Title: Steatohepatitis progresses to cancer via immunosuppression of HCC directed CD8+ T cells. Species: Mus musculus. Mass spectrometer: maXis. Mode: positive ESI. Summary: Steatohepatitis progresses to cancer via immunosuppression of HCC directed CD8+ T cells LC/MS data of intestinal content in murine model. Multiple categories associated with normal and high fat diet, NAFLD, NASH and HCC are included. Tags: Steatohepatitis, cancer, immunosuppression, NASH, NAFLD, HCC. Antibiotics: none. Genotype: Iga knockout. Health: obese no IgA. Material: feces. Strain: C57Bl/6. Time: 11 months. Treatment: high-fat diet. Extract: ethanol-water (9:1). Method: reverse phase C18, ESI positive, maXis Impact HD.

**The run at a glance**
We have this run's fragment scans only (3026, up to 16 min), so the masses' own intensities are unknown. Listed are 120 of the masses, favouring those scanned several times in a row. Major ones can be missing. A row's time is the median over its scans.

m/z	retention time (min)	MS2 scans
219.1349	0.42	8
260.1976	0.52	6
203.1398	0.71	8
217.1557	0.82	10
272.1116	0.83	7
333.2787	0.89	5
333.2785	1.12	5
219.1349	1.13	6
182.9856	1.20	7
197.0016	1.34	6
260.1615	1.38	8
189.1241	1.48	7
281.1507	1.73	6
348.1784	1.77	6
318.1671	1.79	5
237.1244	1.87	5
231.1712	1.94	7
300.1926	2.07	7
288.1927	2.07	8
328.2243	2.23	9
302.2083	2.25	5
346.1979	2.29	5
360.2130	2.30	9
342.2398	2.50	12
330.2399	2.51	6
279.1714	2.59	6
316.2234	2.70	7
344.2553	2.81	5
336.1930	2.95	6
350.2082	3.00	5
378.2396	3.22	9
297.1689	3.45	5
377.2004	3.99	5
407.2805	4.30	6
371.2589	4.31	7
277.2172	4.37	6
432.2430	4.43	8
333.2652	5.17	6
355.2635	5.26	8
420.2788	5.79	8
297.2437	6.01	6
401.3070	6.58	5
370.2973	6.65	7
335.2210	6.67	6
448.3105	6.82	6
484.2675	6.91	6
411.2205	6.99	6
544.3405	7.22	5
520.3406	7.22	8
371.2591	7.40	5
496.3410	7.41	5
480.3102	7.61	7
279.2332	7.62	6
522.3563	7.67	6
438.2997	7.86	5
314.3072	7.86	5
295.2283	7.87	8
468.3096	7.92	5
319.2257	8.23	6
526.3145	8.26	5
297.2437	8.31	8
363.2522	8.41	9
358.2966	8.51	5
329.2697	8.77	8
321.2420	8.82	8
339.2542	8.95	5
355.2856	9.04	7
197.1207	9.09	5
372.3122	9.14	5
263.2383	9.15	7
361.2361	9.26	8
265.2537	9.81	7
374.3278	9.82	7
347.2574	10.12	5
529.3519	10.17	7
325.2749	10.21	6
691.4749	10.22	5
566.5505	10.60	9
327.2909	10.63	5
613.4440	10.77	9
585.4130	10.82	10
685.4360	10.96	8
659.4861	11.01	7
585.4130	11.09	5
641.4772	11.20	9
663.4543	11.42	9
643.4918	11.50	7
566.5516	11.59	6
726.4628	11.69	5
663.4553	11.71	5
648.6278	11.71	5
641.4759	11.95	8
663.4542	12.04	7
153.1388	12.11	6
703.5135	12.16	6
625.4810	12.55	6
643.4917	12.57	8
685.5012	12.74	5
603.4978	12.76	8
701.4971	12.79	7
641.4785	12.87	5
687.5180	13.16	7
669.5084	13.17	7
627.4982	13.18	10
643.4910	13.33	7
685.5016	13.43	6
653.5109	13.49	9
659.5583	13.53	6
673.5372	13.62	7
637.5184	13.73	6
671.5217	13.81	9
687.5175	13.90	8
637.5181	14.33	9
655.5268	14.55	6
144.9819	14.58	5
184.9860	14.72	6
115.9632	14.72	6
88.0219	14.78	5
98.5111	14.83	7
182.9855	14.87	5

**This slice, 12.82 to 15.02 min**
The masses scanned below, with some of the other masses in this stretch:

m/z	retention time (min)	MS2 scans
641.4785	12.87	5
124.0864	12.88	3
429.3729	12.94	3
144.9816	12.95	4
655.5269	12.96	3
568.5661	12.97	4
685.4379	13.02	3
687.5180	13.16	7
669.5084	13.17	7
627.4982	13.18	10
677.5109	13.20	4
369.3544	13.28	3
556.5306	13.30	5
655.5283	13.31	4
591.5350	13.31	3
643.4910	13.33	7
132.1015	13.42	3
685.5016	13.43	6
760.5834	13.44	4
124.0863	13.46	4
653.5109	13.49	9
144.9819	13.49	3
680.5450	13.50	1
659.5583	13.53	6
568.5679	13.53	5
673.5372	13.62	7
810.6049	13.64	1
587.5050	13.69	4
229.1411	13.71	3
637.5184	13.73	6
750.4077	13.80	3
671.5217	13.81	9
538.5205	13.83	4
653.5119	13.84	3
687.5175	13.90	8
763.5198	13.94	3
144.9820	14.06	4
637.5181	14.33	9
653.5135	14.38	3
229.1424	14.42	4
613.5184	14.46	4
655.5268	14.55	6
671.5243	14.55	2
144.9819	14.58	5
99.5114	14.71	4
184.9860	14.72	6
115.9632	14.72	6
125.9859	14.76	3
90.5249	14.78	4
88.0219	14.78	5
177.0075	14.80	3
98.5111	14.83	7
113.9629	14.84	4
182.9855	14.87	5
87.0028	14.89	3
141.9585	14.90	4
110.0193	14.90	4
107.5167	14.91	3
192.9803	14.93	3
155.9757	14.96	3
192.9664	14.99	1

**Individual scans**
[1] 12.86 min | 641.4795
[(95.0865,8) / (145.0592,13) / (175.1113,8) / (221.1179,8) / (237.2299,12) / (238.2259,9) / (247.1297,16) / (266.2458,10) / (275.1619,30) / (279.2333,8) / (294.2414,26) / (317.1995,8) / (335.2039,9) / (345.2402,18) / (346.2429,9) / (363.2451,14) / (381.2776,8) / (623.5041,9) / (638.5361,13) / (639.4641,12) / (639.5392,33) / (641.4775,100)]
Fragments with one fitting formula: 95.0865 C7H11+. No confident formula. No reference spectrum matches.

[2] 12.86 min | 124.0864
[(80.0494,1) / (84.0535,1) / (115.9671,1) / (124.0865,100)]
Ion formula C6H10N3+; adduct and structure open. A better scan would help confirm this.

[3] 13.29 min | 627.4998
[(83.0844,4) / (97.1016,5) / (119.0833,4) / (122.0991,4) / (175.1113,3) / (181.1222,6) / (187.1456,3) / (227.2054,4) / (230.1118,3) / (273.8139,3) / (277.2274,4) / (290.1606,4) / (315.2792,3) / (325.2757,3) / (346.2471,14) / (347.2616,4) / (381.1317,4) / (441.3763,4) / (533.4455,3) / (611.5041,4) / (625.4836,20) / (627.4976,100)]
Ion formula probably C40H67O5+. A better scan would help confirm this.

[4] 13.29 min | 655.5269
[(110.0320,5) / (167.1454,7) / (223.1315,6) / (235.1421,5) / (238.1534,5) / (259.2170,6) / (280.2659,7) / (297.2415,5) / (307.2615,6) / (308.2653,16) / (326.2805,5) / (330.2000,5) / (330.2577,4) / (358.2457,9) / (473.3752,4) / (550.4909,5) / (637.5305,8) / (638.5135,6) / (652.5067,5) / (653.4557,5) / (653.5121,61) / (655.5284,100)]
Ion formula C37H71N2O7+; adduct and structure open. A better scan would help confirm this.

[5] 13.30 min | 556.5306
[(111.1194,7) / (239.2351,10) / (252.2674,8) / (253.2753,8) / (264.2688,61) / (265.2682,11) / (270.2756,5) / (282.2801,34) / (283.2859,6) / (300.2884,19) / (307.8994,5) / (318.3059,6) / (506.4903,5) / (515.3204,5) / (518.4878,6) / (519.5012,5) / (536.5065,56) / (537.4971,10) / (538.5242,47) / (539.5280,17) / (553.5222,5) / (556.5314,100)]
A weak lead: Cer 34:0;O3, C34H69NO4, [M+H]+.
Annotated peaks: 556.5314 precursor; 506.4903 C33H64NO2+; 300.2884 C18H38NO2+; 282.2801 C18H36NO+; 264.2688 C18H34N+; 252.2674 C17H34N+

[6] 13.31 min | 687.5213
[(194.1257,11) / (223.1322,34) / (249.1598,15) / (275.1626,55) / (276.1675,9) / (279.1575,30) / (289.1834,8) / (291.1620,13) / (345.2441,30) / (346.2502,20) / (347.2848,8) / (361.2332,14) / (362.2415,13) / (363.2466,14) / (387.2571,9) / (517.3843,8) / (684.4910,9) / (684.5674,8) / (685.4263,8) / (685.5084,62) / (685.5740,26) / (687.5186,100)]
No confident formula. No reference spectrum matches.

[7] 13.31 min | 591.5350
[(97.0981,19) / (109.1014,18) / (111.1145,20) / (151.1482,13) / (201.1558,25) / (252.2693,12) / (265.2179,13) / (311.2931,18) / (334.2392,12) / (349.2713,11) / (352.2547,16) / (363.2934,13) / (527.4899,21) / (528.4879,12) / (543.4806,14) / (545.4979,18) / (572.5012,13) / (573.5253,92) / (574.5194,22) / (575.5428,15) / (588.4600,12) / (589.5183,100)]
Ion formula probably C38H71O4+.

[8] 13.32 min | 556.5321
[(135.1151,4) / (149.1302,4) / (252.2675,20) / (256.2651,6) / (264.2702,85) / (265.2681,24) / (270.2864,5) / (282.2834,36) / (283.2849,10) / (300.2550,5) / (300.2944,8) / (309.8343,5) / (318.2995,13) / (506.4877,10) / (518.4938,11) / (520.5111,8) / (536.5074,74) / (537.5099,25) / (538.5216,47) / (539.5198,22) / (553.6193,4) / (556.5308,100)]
Probably Cer 34:0;O3, C34H69NO4, as [M+H]+.
Annotated peaks: 556.5308 precursor; 538.5216 C34H68NO3+ (loss of H2O); 520.5111 C34H66NO2+ (loss of 2 H2O); 318.2995 C18H40NO3+; 300.2550 C17H34NO3+; 264.2702 C18H34N+; 256.2651 C16H34NO+; 252.2675 C17H34N+

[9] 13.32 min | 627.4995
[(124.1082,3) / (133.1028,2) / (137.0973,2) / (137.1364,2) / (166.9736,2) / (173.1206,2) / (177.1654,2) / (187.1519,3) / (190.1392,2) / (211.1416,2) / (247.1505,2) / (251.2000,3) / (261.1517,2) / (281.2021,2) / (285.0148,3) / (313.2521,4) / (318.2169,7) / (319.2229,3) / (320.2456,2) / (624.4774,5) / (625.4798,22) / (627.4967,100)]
Ion formula probably C40H67O5+. A better scan would help confirm this.

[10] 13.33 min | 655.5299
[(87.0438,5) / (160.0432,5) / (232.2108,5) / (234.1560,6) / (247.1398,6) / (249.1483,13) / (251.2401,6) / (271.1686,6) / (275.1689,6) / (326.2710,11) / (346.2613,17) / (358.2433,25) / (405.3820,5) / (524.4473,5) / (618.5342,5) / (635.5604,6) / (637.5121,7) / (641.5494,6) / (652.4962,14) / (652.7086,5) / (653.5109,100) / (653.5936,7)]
Ion formula probably C37H71N2O7+. A better scan would help confirm this.

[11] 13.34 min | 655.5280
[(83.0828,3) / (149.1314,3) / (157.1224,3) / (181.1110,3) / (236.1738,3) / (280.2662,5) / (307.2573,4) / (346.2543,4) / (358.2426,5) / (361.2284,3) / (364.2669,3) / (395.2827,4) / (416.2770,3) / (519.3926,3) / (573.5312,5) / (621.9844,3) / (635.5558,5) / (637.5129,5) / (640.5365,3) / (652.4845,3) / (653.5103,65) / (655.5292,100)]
Ion formula probably C37H71N2O7+. A better scan would help confirm this.

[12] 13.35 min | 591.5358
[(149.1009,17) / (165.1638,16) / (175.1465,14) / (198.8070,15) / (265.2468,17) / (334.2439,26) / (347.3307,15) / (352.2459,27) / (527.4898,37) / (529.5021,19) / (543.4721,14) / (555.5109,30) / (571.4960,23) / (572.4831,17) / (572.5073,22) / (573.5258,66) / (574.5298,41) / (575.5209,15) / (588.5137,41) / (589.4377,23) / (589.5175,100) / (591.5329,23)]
Ion formula probably C38H71O4+.

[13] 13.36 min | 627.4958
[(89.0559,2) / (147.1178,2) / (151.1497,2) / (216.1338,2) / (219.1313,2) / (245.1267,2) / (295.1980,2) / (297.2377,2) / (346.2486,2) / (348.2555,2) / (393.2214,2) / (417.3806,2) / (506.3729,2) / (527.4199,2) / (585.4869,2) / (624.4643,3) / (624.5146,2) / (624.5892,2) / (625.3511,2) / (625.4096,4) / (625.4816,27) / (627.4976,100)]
Ion formula probably C40H67O5+. A better scan would help confirm this.

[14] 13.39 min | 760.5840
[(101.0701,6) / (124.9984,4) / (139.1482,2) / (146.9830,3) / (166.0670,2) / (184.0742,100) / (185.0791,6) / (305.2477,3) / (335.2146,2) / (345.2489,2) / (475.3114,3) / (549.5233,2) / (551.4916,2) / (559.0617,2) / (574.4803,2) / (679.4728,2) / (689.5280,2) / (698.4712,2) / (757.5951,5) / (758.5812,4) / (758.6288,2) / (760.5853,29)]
Probably PC 34:1, C42H82NO8P, as [M+H]+.
Annotated peaks: 760.5853 precursor; 184.0742 C5H15NO4P+

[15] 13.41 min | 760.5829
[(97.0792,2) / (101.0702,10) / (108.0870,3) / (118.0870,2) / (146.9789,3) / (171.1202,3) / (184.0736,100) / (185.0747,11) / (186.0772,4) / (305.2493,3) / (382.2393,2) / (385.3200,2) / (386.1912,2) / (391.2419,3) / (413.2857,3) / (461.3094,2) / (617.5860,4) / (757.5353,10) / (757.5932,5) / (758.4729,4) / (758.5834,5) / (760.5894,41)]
Likely formula C42H82NO8P ([M+H]+, ion C42H83NO8P+). Class: Glycerophospholipids.
Annotated peaks: 760.5894 precursor; 184.0736 C5H15NO4P+

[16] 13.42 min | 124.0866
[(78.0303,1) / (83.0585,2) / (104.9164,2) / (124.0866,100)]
Ion formula C6H10N3+; adduct and structure open. A better scan would help confirm this.

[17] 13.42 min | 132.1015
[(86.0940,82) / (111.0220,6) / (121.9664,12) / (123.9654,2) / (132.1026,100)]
Ion formula probably C6H14NO2+. A better scan would help confirm this.

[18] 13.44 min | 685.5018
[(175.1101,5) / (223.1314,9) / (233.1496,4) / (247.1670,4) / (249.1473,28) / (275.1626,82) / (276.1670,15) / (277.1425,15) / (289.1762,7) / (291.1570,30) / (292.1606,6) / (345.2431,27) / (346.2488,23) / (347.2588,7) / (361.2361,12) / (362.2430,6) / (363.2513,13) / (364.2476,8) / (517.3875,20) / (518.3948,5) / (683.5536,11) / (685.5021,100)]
Candidate ion formulas, none certain: C37H69N2O9+, score 0.08. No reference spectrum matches.

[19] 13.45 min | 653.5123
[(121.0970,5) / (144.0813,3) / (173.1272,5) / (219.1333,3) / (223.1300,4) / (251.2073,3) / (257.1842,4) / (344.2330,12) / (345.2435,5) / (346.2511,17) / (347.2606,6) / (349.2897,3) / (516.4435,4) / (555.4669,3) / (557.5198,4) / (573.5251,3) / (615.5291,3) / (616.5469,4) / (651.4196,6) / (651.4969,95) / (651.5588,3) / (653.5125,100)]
Candidate ion formulas, none certain: C37H69N2O7+, score 0.19. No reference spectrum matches.

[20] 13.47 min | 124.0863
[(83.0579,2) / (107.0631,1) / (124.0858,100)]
Ion formula probably C6H10N3+. A better scan would help confirm this.

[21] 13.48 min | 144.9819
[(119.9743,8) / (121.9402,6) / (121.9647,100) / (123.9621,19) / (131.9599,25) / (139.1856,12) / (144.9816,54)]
Reads as inorganic or metal-containing ion.

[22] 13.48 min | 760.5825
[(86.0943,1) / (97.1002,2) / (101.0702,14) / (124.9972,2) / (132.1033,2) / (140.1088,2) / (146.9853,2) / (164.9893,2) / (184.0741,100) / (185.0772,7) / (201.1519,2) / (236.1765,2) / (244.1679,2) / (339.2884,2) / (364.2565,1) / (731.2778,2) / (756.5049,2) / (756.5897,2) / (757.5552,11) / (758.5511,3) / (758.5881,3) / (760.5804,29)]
Likely formula C42H82NO8P ([M+H]+, ion C42H83NO8P+). Class: Glycerophospholipids.
Annotated peaks: 760.5804 precursor; 184.0741 C5H15NO4P+

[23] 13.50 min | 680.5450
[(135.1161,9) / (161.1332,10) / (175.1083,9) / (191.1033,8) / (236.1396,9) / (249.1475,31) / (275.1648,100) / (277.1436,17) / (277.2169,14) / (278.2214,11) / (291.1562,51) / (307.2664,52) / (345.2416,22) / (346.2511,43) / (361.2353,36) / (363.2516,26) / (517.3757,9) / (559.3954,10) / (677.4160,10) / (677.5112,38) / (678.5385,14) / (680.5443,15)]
Fragments with one fitting formula: 161.1332 C12H17+. No confident formula. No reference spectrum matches.

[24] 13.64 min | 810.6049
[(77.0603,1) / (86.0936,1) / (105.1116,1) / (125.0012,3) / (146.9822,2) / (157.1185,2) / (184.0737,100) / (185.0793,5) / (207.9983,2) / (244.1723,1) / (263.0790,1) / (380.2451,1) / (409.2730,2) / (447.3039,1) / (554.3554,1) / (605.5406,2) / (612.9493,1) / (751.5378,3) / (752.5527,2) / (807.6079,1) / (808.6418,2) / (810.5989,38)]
Level 3: PC 38:4 | C46H84NO8P | [M+H]+.
Annotated peaks: 810.5989 precursor; 184.0737 C5H15NO4P+

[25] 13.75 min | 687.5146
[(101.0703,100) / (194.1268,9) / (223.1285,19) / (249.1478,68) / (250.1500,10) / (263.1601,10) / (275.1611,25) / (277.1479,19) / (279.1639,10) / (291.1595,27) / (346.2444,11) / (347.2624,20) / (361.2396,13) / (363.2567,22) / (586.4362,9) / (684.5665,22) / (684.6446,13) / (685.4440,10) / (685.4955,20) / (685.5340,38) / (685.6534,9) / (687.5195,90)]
Fragments with one fitting formula: 101.0703 C4H9N2O+. No confident formula. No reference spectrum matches.

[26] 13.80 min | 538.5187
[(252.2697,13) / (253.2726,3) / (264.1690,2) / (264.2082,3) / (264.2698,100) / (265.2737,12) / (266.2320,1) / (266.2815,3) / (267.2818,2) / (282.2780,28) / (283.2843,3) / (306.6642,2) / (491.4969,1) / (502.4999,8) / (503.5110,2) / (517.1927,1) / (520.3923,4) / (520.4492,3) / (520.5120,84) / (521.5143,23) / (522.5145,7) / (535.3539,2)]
Cer 18:1;O2/16:0, C34H67NO3, [M+H]+; ceramide by its class-specific fragments. Double-bond positions are not determined.
Annotated peaks: 520.5120 C34H66NO2+ (loss of H2O); 502.4999 C34H64NO+ (loss of 2 H2O); 282.2780 C18H36NO+; 264.2698 C18H34N+; 252.2697 C17H34N+

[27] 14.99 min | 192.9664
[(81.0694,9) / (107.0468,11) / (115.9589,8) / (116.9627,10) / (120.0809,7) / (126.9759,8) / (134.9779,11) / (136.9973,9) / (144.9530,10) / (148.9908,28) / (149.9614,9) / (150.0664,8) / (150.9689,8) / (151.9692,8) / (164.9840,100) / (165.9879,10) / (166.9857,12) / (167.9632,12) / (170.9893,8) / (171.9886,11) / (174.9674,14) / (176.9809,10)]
No confident formula. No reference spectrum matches.

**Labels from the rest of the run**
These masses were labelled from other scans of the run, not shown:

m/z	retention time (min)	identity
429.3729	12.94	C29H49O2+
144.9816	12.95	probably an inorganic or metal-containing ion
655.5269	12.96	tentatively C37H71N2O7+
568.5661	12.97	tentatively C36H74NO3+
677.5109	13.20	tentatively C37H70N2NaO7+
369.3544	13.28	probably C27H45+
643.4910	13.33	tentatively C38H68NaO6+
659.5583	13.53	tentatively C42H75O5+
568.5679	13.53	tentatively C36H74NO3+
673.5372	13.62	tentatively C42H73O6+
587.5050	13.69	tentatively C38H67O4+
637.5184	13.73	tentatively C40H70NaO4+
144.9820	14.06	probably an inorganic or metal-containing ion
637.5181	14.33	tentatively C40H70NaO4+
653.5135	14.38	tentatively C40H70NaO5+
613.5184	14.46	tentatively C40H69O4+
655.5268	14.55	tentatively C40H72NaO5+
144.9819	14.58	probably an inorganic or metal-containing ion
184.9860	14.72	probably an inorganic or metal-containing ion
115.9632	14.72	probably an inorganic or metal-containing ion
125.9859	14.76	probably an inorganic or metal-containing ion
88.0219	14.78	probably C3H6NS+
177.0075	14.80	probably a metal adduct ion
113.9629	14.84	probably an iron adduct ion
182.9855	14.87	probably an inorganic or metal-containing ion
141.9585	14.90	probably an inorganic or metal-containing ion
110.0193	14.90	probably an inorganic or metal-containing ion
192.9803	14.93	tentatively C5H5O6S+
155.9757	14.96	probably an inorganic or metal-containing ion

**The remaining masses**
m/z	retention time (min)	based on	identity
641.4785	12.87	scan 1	not assigned
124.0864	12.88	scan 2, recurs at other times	probably C6H10N3+ (perhaps background, or a peak's tail)
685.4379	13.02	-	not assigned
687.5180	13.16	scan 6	not assigned
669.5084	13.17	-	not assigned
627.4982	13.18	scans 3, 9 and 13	tentatively C40H67O5+
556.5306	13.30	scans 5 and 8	likely Cer 34:0;O3, C34H69NO4 [M+H]+
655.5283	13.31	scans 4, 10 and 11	probably C37H71N2O7+
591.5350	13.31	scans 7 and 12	tentatively C38H71O4+
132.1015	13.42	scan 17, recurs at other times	tentatively C6H14NO2+ (perhaps background, or a peak's tail)
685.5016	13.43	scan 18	not assigned
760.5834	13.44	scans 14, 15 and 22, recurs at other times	likely PC 34:1, C42H82NO8P [M+H]+ (perhaps background, or a peak's tail)
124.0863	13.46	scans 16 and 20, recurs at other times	probably C6H10N3+ (perhaps background, or a peak's tail)
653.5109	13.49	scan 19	not assigned
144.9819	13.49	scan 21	probably an inorganic or metal-containing ion
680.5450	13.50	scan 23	not assigned
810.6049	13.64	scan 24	PC 38:4, C46H84NO8P [M+H]+
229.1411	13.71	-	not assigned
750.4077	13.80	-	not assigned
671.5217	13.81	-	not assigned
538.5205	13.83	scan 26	Cer 18:1;O2/16:0, C34H67NO3 [M+H]+
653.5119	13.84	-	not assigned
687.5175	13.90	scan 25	not assigned
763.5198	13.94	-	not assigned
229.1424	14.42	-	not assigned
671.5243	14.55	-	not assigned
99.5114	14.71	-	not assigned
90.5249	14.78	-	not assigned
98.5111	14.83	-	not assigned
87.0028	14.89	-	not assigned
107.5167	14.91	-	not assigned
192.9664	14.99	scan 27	not assigned